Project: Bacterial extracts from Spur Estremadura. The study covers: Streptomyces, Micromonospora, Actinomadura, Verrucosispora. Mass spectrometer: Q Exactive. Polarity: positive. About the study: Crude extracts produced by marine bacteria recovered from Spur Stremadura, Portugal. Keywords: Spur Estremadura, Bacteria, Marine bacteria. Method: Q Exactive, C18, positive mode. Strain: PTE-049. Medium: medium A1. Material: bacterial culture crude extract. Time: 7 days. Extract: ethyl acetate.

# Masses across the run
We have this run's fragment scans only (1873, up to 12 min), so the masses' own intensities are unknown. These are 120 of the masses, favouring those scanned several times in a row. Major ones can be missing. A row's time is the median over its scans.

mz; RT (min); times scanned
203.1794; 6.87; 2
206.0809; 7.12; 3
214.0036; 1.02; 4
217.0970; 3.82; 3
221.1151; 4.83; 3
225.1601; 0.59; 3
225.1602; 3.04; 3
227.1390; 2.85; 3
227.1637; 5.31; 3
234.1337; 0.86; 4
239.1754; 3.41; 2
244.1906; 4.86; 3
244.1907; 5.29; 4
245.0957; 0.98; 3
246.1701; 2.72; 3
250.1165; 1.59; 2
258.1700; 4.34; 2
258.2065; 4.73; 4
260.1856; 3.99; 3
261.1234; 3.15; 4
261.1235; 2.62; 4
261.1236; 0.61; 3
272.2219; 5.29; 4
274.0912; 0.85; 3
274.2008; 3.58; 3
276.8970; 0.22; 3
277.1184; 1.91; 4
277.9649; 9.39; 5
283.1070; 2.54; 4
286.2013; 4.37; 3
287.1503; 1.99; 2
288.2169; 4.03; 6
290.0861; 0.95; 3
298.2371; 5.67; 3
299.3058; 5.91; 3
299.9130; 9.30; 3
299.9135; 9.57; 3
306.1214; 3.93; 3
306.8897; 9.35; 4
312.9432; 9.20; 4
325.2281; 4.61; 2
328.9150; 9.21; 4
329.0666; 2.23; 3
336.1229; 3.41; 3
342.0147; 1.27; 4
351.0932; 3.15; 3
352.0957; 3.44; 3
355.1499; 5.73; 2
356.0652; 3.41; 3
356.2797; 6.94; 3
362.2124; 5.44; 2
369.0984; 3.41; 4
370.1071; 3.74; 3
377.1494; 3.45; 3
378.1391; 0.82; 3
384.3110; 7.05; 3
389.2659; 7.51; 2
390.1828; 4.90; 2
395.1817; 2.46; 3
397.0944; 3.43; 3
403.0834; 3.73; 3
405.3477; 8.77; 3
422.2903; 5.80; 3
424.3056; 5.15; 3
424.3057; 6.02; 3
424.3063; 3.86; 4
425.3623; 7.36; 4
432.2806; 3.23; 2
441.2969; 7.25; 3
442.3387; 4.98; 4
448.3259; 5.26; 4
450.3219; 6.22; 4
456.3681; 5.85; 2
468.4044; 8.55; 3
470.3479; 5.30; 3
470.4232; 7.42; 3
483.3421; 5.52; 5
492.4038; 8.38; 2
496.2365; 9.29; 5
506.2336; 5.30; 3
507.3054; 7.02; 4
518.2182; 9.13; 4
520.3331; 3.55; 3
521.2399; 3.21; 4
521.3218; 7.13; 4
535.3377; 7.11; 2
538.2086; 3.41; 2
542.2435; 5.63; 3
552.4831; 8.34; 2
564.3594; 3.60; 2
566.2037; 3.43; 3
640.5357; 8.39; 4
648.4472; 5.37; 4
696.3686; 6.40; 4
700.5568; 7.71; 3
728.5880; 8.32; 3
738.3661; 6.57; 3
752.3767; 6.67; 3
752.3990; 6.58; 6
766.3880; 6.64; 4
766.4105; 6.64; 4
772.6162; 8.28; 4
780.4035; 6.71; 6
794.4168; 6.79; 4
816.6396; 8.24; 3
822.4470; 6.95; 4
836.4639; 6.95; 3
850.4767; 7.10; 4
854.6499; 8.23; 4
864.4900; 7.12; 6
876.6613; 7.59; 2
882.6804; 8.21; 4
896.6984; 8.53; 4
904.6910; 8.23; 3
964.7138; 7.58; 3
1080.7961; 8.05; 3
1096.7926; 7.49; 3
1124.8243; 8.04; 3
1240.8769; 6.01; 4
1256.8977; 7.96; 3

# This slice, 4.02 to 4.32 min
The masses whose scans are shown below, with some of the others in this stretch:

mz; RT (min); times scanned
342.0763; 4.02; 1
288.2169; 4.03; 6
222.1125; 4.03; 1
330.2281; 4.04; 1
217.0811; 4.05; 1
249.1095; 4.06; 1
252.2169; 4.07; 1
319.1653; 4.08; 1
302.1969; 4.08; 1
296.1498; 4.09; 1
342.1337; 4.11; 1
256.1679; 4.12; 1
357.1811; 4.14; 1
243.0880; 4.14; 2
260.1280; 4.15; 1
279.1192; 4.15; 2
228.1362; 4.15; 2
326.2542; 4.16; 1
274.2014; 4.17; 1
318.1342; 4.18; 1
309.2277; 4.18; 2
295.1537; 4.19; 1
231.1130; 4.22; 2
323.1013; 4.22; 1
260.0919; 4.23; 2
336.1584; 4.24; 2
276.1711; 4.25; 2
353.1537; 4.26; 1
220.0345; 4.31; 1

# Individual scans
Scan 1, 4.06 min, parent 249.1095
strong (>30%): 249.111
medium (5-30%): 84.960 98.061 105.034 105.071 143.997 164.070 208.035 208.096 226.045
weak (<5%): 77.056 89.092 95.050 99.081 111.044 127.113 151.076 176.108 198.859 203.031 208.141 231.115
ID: The ion is C12H18NaO4+. This ion alone may not settle the call.

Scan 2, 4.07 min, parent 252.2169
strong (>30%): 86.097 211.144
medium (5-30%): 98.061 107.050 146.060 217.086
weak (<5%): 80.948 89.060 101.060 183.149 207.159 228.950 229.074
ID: Unassigned.

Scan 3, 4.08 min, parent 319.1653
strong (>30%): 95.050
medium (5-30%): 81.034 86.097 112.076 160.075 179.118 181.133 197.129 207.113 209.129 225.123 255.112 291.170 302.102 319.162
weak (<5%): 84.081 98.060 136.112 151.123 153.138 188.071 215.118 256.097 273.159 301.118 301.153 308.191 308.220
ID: Ion C17H23N2O4+, likely [M+H]+ of C17H22N2O4; structure open. Estimated probability 0.84.
Peak formulas, by exact mass: m/z 319.162 C17H23N2O4+ precursor; m/z 291.170 C16H23N2O3+ (CO lost); m/z 256.097 C15H14NO3+; m/z 255.112 C15H15N2O2+; m/z 225.123 C11H17N2O3+ (C6H6O lost); m/z 209.129 C11H17N2O2+ (C6H6O2 lost); m/z 207.113 C11H15N2O2+ (C6H8O2 lost); m/z 197.129 C10H17N2O2+ (C7H6O2 lost); m/z 181.133 C10H17N2O+ (C7H6O3 lost); m/z 179.118 C10H15N2O+ (C7H8O3 lost); m/z 160.075 C10H10NO+ (C7H13NO3 lost); m/z 153.138 C9H17N2+ (C8H6O4 lost); m/z 112.076 C6H10NO+; m/z 95.050 C6H7O+; m/z 86.097 C5H12N+; m/z 81.034 C5H5O+

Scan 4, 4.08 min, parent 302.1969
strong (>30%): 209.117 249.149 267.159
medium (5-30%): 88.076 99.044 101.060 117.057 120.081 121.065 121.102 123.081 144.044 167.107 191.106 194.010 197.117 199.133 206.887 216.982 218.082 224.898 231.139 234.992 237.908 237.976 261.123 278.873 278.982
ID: The ion is C15H28NO5+. Estimated probability 0.96.
Peak formulas, by exact mass: m/z 267.159 C15H23O4+ (H2O + NH3 lost); m/z 249.149 C15H21O3+ (2 H2O + NH3 lost); m/z 231.139 C15H19O2+; m/z 209.117 C12H17O3+; m/z 199.133 C11H19O3+ (C4H9NO2 lost); m/z 197.117 C11H17O3+ (C4H11NO2 lost); m/z 191.106 C12H15O2+; m/z 167.107 C10H15O2+ (C5H13NO3 lost); m/z 144.044 C9H6NO+; m/z 123.081 C8H11O+ (C7H17NO4 lost); m/z 121.102 C9H13+ (C6H15NO5 lost); m/z 121.065 C8H9O+; m/z 120.081 C8H10N+; m/z 101.060 C5H9O2+; m/z 99.044 C5H7O2+; m/z 88.076 C4H10NO+

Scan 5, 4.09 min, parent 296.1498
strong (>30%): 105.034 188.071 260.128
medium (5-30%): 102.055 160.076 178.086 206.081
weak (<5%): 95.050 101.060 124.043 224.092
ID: Formula candidates: C15H22NO5+, score 0.88. Top candidate: [M+H]+ of C15H21NO5. If C15H22NO5+: peaks explained: 260.128 C15H18NO3+, 206.081 C11H12NO3+, 178.086 C10H12NO2+, 160.076 C10H10NO+, 105.034 C7H5O+, 102.055 C4H8NO2+. Neutral losses: 2 H2O to 260.128.

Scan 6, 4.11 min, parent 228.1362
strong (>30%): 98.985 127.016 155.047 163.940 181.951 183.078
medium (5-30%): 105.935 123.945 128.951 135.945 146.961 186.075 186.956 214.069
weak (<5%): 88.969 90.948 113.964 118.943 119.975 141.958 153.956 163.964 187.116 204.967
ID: Best ion formula, uncertain: C8H23NO4P+. This spectrum alone may not be enough to confirm it. Estimated probability 0.81.
Structure candidates for C8H19O4P [M+NH4]+, most likely first: butyl diethyl phosphate, CCCCOP(=O)(OCC)OCC: 0.29; something else: 0.71
Peak formulas, by exact mass: m/z 183.078 C6H16O4P+ (C2H7N lost); m/z 155.047 C4H12O4P+ (C4H11N lost); m/z 127.016 C2H8O4P+ (C6H15N lost); m/z 98.985 H4O4P+ (C8H19N lost)

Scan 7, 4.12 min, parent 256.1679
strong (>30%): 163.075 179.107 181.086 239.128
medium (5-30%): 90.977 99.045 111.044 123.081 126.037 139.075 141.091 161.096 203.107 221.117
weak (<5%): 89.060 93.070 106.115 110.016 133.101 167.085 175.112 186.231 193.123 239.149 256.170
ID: Formula candidates: C10H27NO4P+, score 0.09. Low-mass fragments fit 123.081 C8H11O+, 99.045 C5H7O2+.

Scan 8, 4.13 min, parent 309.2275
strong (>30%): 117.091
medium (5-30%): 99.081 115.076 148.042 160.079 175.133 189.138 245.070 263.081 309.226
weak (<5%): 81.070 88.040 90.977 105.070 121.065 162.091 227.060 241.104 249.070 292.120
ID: Ion C15H33O6+, likely [M+H]+ of C15H32O6; structure open. Estimated probability 0.95. Class: Organooxygen compounds.
Structure candidates for C15H32O6 [M+H]+, most likely first: OCCCOCCCOCCCOCCCOCCCO: 0.09; PPG (5), CC(O)COC(C)COC(C)COC(C)COC(C)CO: 0.06; something else: 0.85
Peak formulas, by exact mass: m/z 309.226 C15H33O6+ precursor; m/z 175.133 C9H19O3+ (C6H14O3 lost); m/z 117.091 C6H13O2+ (C9H20O4 lost); m/z 115.076 C6H11O2+; m/z 105.070 C8H9+; m/z 99.081 C6H11O+; m/z 81.070 C6H9+

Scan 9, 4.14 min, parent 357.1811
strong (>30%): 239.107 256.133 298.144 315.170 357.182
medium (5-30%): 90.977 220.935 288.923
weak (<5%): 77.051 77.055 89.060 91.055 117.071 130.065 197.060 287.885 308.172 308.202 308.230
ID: Ion C20H25N2O4+, likely [M+H]+ of C20H24N2O4; structure open. Estimated probability 0.95. Class: Phenols.
Structure candidates for C20H24N2O4 [M+H]+, most likely first: CC(=O)NCCc1ccc(O)c(-c2cc(CCNC(C)=O)ccc2O)c1: 0.23; CC(=O)NCCc1ccc(O)cc1-c1cc(O)ccc1CCNC(C)=O (in silico): 0.06; something else: 0.71
Peak formulas, by exact mass: m/z 357.182 C20H25N2O4+ precursor; m/z 315.170 C18H23N2O3+ (C2H2O lost); m/z 298.144 C18H20NO3+ (C2H5NO lost); m/z 256.133 C16H18NO2+ (C4H7NO2 lost); m/z 239.107 C16H15O2+ (C4H10N2O2 lost)

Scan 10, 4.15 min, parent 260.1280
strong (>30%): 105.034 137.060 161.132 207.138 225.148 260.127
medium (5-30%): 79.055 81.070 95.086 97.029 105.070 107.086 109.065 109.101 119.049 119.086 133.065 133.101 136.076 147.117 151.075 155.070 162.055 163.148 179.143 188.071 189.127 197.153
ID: Low-mass fragments fit 161.132 C12H17+, 147.117 C11H15+, 136.076 C8H10NO+, 133.101 C10H13+, 119.086 C9H11+, 109.101 C8H13+, 109.065 C7H9O+, 107.086 C8H11+, 105.070 C8H9+, 97.029 C5H5O2+, 95.086 C7H11+, 81.070 C6H9+, 79.055 C6H7+.

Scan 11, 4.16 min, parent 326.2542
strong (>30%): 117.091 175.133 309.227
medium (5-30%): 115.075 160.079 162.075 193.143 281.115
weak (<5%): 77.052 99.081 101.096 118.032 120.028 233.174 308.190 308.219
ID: Elutes with scan 8, and the two masses fit one molecule, C15H32O6, as [M+H]+ there and [M+NH4]+ here. Tentatively PPG (5), CC(O)COC(C)COC(C)COC(C)COC(C)CO or a related isomer (C15H32O6, [M+NH4]+). Estimated probability 0.56. Class: Organooxygen compounds.
Structure candidates for C15H32O6 [M+NH4]+, most likely first: PPG (5), CC(O)COC(C)COC(C)COC(C)COC(C)CO: 0.33; OCCCOCCCOCCCOCCCOCCCO: 0.22; CC(O)COCC(C)OCC(C)OCC(C)OCC(C)O (in silico): 0.06; CC(O)COC(C)COCC(C)OCC(C)OCC(C)O: 0.04; CC(O)COCC(C)OC(C)COCC(C)OC(C)CO: 0.03; something else: 0.32
Peak formulas, by exact mass: m/z 309.227 C15H33O6+ (NH3 lost); m/z 233.174 C12H25O4+; m/z 193.143 C9H21O4+ (C6H15NO2 lost); m/z 175.133 C9H19O3+; m/z 117.091 C6H13O2+; m/z 115.075 C6H11O2+

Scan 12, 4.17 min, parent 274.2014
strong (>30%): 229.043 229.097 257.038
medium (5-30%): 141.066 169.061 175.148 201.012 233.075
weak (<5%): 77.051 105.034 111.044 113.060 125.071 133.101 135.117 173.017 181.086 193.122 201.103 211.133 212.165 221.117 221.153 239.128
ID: Best ion formula, uncertain: C14H28NO4+. This spectrum alone may not be enough to confirm it. Some main peaks are unassigned, so the spectrum may be mixed.

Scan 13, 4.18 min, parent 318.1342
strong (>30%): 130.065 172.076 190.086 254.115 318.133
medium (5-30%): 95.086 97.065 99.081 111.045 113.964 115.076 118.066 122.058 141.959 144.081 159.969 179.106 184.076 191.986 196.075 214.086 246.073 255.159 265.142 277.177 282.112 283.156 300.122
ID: Best ion formula, uncertain: C17H20NO5+. Estimated probability 0.59.
Peak formulas, by exact mass: m/z 318.133 C17H20NO5+ precursor; m/z 300.122 C17H18NO4+ (H2O lost); m/z 282.112 C17H16NO3+ (2 H2O lost); m/z 254.115 C13H18O5+•; m/z 214.086 C13H12NO2+ (C4H8O3 lost); m/z 196.075 C13H10NO+ (C4H10O4 lost); m/z 190.086 C11H12NO2+ (C6H8O3 lost); m/z 184.076 C12H10NO+ (C5H10O4 lost); m/z 179.106 C11H15O2+ (C6H5NO3 lost); m/z 172.076 C11H10NO+ (C6H10O4 lost); m/z 144.081 C10H10N+ (C7H10O5 lost); m/z 130.065 C9H8N+ (C8H12O5 lost); m/z 118.066 C8H8N+; m/z 115.076 C6H11O2+; m/z 111.045 C6H7O2+; m/z 99.081 C6H11O+; m/z 97.065 C6H9O+; m/z 95.086 C7H11+

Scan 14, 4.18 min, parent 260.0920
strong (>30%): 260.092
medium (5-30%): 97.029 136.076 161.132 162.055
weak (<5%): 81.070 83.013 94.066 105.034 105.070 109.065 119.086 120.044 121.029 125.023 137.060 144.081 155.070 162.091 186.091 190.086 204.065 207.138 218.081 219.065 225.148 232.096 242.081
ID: Ion C14H14NO4+, likely [M+H]+ of C14H13NO4; structure open. Estimated probability 0.94.
Structure candidates for C14H13NO4 [M+H]+, most likely first: Albidopyrone, CC(=O)Nc1ccc(-c2cc(O)c(C)c(=O)o2)cc1: 0.45; something else: 0.55
Peak formulas, by exact mass: m/z 260.092 C14H14NO4+ precursor; m/z 242.081 C14H12NO3+ (H2O lost); m/z 232.096 C13H14NO3+ (CO lost); m/z 219.065 C12H11O4+ (C2H3N lost); m/z 218.081 C12H12NO3+ (C2H2O lost); m/z 204.065 C11H10NO3+ (C3H4O lost); m/z 190.086 C11H12NO2+ (C3H2O2 lost); m/z 186.091 C12H12NO+ (C2H2O3 lost); m/z 162.091 C10H12NO+ (C4H2O3 lost); m/z 162.055 C9H8NO2+ (C5H6O2 lost); m/z 155.070 C8H11O3+ (C6H3NO lost); m/z 144.081 C10H10N+ (C4H4O4 lost); m/z 137.060 C8H9O2+ (C6H5NO2 lost); m/z 136.076 C8H10NO+ (C6H4O3 lost); m/z 125.023 C6H5O3+ (C8H9NO lost); m/z 121.029 C7H5O2+ (C7H9NO2 lost); m/z 120.044 C7H6NO+ (C7H8O3 lost); m/z 119.086 C9H11+ (C5H3NO4 lost); m/z 109.065 C7H9O+ (C7H5NO3 lost); m/z 105.070 C8H9+ (C6H5NO4 lost); m/z 105.034 C7H5O+ (C7H9NO3 lost); m/z 97.029 C5H5O2+ (C9H9NO2 lost); m/z 94.066 C6H8N+ (C8H6O4 lost); m/z 83.013 C4H3O2+ (C10H11NO2 lost); m/z 81.070 C6H9+ (C8H5NO4 lost)

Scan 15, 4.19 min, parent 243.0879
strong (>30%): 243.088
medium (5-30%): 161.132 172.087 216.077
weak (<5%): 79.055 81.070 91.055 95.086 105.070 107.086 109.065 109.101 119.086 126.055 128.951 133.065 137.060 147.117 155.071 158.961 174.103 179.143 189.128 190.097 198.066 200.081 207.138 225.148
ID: [M+H]+ of C12H10N4O2, probably lumichrome, Cc1cc2nc3[nH]c(=O)[nH]c(=O)c3nc2cc1C. Estimated probability 0.82. Class: Pteridines and derivatives.
Structure candidates for C12H10N4O2 [M+H]+, most likely first: lumichrome, Cc1cc2nc3[nH]c(=O)[nH]c(=O)c3nc2cc1C: 0.82; 8,9-dimethyl-1H-pyrimido[5,4-c]cinnoline-2,4-dione, Cc1cc2nnc3c(=O)[nH]c(=O)[nH]c3c2cc1C: 0.03; something else: 0.15
Peak formulas, by exact mass: m/z 243.088 C12H11N4O2+ precursor; m/z 216.077 C11H10N3O2+ (HCN lost); m/z 200.081 C11H10N3O+ (HNCO lost); m/z 198.066 C11H8N3O+ (CH3NO lost); m/z 172.087 C10H10N3+ (C2HNO2 lost); m/z 137.060 C8H9O2+ (C4H2N4 lost); m/z 133.065 C9H9O+ (C3H2N4O lost); m/z 126.055 C6H8NO2+ (C6H3N3 lost); m/z 119.086 C9H11+ (C3N4O2 lost); m/z 105.070 C8H9+ (C4H2N4O2 lost); m/z 91.055 C7H7+ (C5H4N4O2 lost); m/z 79.055 C6H7+ (C6H4N4O2 lost)

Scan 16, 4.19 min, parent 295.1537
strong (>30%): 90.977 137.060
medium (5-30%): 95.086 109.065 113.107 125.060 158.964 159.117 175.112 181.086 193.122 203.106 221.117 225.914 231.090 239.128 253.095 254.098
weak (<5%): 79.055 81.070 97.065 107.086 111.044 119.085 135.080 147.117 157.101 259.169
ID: Low-mass fragments fit 159.117 C12H15+, 125.060 C7H9O2+, 113.107 C6H13N2+, 109.065 C7H9O+, 95.086 C7H11+.

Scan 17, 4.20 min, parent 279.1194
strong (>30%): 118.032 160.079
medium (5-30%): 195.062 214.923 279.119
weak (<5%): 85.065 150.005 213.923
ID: Ion C11H23N2O2S2+, likely [M+H]+ of C11H22N2O2S2; structure open. Estimated probability 0.88.
Structure candidates for C11H22N2O2S2 [M+H]+, most likely first: CC(=O)NCCSSCCNC(=O)CC(C)C (in silico): 0.14; CCCCC(=O)NCCSSCCNC(C)=O (in silico): 0.07; something else: 0.79
Peak formulas, by exact mass: m/z 279.119 C11H23N2O2S2+ precursor; m/z 195.062 C6H15N2OS2+ (C5H8O lost); m/z 160.079 C7H14NOS+ (C4H9NOS lost); m/z 118.032 C4H8NOS+ (C7H15NOS lost)

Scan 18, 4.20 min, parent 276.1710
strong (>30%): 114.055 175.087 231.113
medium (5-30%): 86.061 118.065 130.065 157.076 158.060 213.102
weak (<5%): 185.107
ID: Best ion formula, uncertain: C15H22N3O2+. Estimated probability 0.51.
Peak formulas, by exact mass: m/z 231.113 C13H15N2O2+ (C2H7N lost); m/z 213.102 C13H13N2O+; m/z 175.087 C10H11N2O+ (C5H11NO lost); m/z 158.060 C10H8NO+ (C5H14N2O lost); m/z 157.076 C10H9N2+ (C5H13NO2 lost); m/z 130.065 C9H8N+ (C6H14N2O2 lost); m/z 118.065 C8H8N+ (C7H14N2O2 lost); m/z 114.055 C5H8NO2+ (C10H14N2 lost); m/z 86.061 C4H8NO+ (C11H14N2O lost)

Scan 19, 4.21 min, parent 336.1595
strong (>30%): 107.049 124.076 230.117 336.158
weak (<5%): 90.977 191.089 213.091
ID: Ion C21H22NO3+, likely [M+H]+ of C21H21NO3; structure open. Estimated probability 1.00.
Structure candidates for C21H21NO3 [M+H]+, most likely first: 2-[[bis[(2-hydroxyphenyl)methyl]amino]methyl]phenol, Oc1ccccc1CN(Cc1ccccc1O)Cc1ccccc1O: 0.47; something else: 0.53
Peak formulas, by exact mass: m/z 336.158 C21H22NO3+ precursor; m/z 230.117 C14H16NO2+ (C7H6O lost); m/z 124.076 C7H10NO+; m/z 107.049 C7H7O+

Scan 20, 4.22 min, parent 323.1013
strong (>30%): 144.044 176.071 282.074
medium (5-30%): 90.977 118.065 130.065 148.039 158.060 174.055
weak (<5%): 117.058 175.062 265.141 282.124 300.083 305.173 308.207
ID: The ion is C18H15N2O4+. Estimated probability 0.97.
Peak formulas, by exact mass: m/z 176.071 C10H10NO2+ (C8H5NO2 lost); m/z 174.055 C10H8NO2+ (C8H7NO2 lost); m/z 158.060 C10H8NO+ (C8H7NO3 lost); m/z 148.039 C8H6NO2+ (C10H9NO2 lost); m/z 144.044 C9H6NO+ (C9H9NO3 lost); m/z 130.065 C9H8N+ (C9H7NO4 lost); m/z 118.065 C8H8N+

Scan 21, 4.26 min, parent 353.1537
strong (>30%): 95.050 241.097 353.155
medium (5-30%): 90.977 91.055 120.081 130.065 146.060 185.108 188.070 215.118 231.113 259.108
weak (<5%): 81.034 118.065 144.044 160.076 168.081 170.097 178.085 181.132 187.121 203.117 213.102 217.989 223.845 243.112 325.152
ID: Formula candidates: C17H25N2O4S+, score 0.58. Top candidate: [M+H]+ of C17H24N2O4S. If C17H25N2O4S+: peaks explained: 259.108 C14H15N2O3+, 241.097 C14H13N2O2+, 231.113 C13H15N2O2+, 215.118 C13H15N2O+, 213.102 C13H13N2O+, 188.070 C11H10NO2+, 185.108 C12H13N2+, 170.097 C12H12N+, 168.081 C12H10N+, 160.076 C10H10NO+, 146.060 C9H8NO+, 130.065 C9H8N+, 120.081 C8H10N+, 95.050 C6H7O+, 91.055 C7H7+, 81.034 C5H5O+.

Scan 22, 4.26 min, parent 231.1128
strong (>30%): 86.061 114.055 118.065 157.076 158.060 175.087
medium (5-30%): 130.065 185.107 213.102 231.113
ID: The ion is C13H15N2O2+. Estimated probability 1.00. Class: Indoles and derivatives.
Peak formulas, by exact mass: m/z 231.113 C13H15N2O2+ precursor; m/z 213.102 C13H13N2O+ (H2O lost); m/z 185.107 C12H13N2+ (CH2O2 lost); m/z 175.087 C10H11N2O+ (C3H4O lost); m/z 158.060 C10H8NO+ (C3H7NO lost); m/z 157.076 C10H9N2+ (C3H6O2 lost); m/z 130.065 C9H8N+ (C4H7NO2 lost); m/z 118.065 C8H8N+ (C5H7NO2 lost); m/z 114.055 C5H8NO2+ (C8H7N lost); m/z 86.061 C4H8NO+ (C9H7NO lost)

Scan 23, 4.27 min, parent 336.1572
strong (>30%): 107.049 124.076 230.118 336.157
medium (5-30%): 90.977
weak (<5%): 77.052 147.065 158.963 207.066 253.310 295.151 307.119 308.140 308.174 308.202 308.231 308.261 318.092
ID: Formula candidates: C14H27NO6P+, score 0.52. Top candidate: [M+H]+ of C14H26NO6P. If C14H27NO6P+: assigned product ions: 230.118 C14H16NO2+, 124.076 C7H10NO+, 107.049 C7H7O+.

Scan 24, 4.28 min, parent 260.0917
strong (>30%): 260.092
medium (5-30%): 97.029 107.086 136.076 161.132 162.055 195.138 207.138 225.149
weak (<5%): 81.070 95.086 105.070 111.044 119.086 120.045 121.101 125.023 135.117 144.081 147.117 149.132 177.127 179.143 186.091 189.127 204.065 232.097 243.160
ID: Ion C14H14NO4+, likely [M+H]+ of C14H13NO4; structure open. A better scan would help confirm this. Estimated probability 0.90.
Structure candidates for C14H13NO4 [M+H]+, most likely first: Albidopyrone, CC(=O)Nc1ccc(-c2cc(O)c(C)c(=O)o2)cc1: 0.40; something else: 0.60
Peak formulas, by exact mass: m/z 260.092 C14H14NO4+ precursor; m/z 232.097 C13H14NO3+ (CO lost); m/z 204.065 C11H10NO3+ (C3H4O lost); m/z 186.091 C12H12NO+ (C2H2O3 lost); m/z 162.055 C9H8NO2+ (C5H6O2 lost); m/z 144.081 C10H10N+ (C4H4O4 lost); m/z 136.076 C8H10NO+ (C6H4O3 lost); m/z 125.023 C6H5O3+ (C8H9NO lost); m/z 120.045 C7H6NO+ (C7H8O3 lost); m/z 119.086 C9H11+ (C5H3NO4 lost); m/z 111.044 C6H7O2+ (C8H7NO2 lost); m/z 107.086 C8H11+ (C6H3NO4 lost); m/z 105.070 C8H9+ (C6H5NO4 lost); m/z 97.029 C5H5O2+ (C9H9NO2 lost); m/z 81.070 C6H9+ (C8H5NO4 lost)

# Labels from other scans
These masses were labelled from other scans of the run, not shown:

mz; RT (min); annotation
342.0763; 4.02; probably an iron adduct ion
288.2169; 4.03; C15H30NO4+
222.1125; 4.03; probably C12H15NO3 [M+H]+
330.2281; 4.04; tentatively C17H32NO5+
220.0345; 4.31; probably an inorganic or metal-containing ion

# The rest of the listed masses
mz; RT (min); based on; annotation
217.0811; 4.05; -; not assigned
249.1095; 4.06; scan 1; probably C12H18NaO4+
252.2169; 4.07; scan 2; not assigned
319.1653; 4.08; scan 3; probably C17H22N2O4 [M+H]+
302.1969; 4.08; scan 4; C15H28NO5+
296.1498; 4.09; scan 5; not assigned
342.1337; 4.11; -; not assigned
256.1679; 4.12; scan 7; not assigned
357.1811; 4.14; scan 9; probably C20H24N2O4 [M+H]+
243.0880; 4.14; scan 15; likely lumichrome, C12H10N4O2 [M+H]+
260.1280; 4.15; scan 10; not assigned
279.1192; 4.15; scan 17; probably C11H22N2O2S2 [M+H]+
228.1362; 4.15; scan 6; tentatively C8H23NO4P+
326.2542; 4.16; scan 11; tentatively PPG (5) or an isomer, C15H32O6 [M+NH4]+, usually a lab contaminant
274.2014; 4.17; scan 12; tentatively C14H28NO4+ (the spectrum may be mixed)
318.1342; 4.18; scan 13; tentatively C17H20NO5+
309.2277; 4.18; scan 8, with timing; probably [M+H]+ of the molecule that gives 326.2542 (tentatively PPG (5) or an isomer), usually a lab contaminant
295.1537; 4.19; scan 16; not assigned
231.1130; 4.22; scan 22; C13H15N2O2+
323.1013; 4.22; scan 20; C18H15N2O4+
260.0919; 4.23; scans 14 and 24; probably C14H13NO4 [M+H]+
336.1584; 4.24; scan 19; probably C21H21NO3 [M+H]+
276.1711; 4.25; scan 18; tentatively C15H22N3O2+
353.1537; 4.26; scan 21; not assigned

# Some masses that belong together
- At 4.16 min, 2 masses probably come from one molecule, tentatively PPG (5) or an isomer (C15H32O6), usually a lab contaminant: 326.2542 [M+NH4]+ and 309.2277 [M+H]+.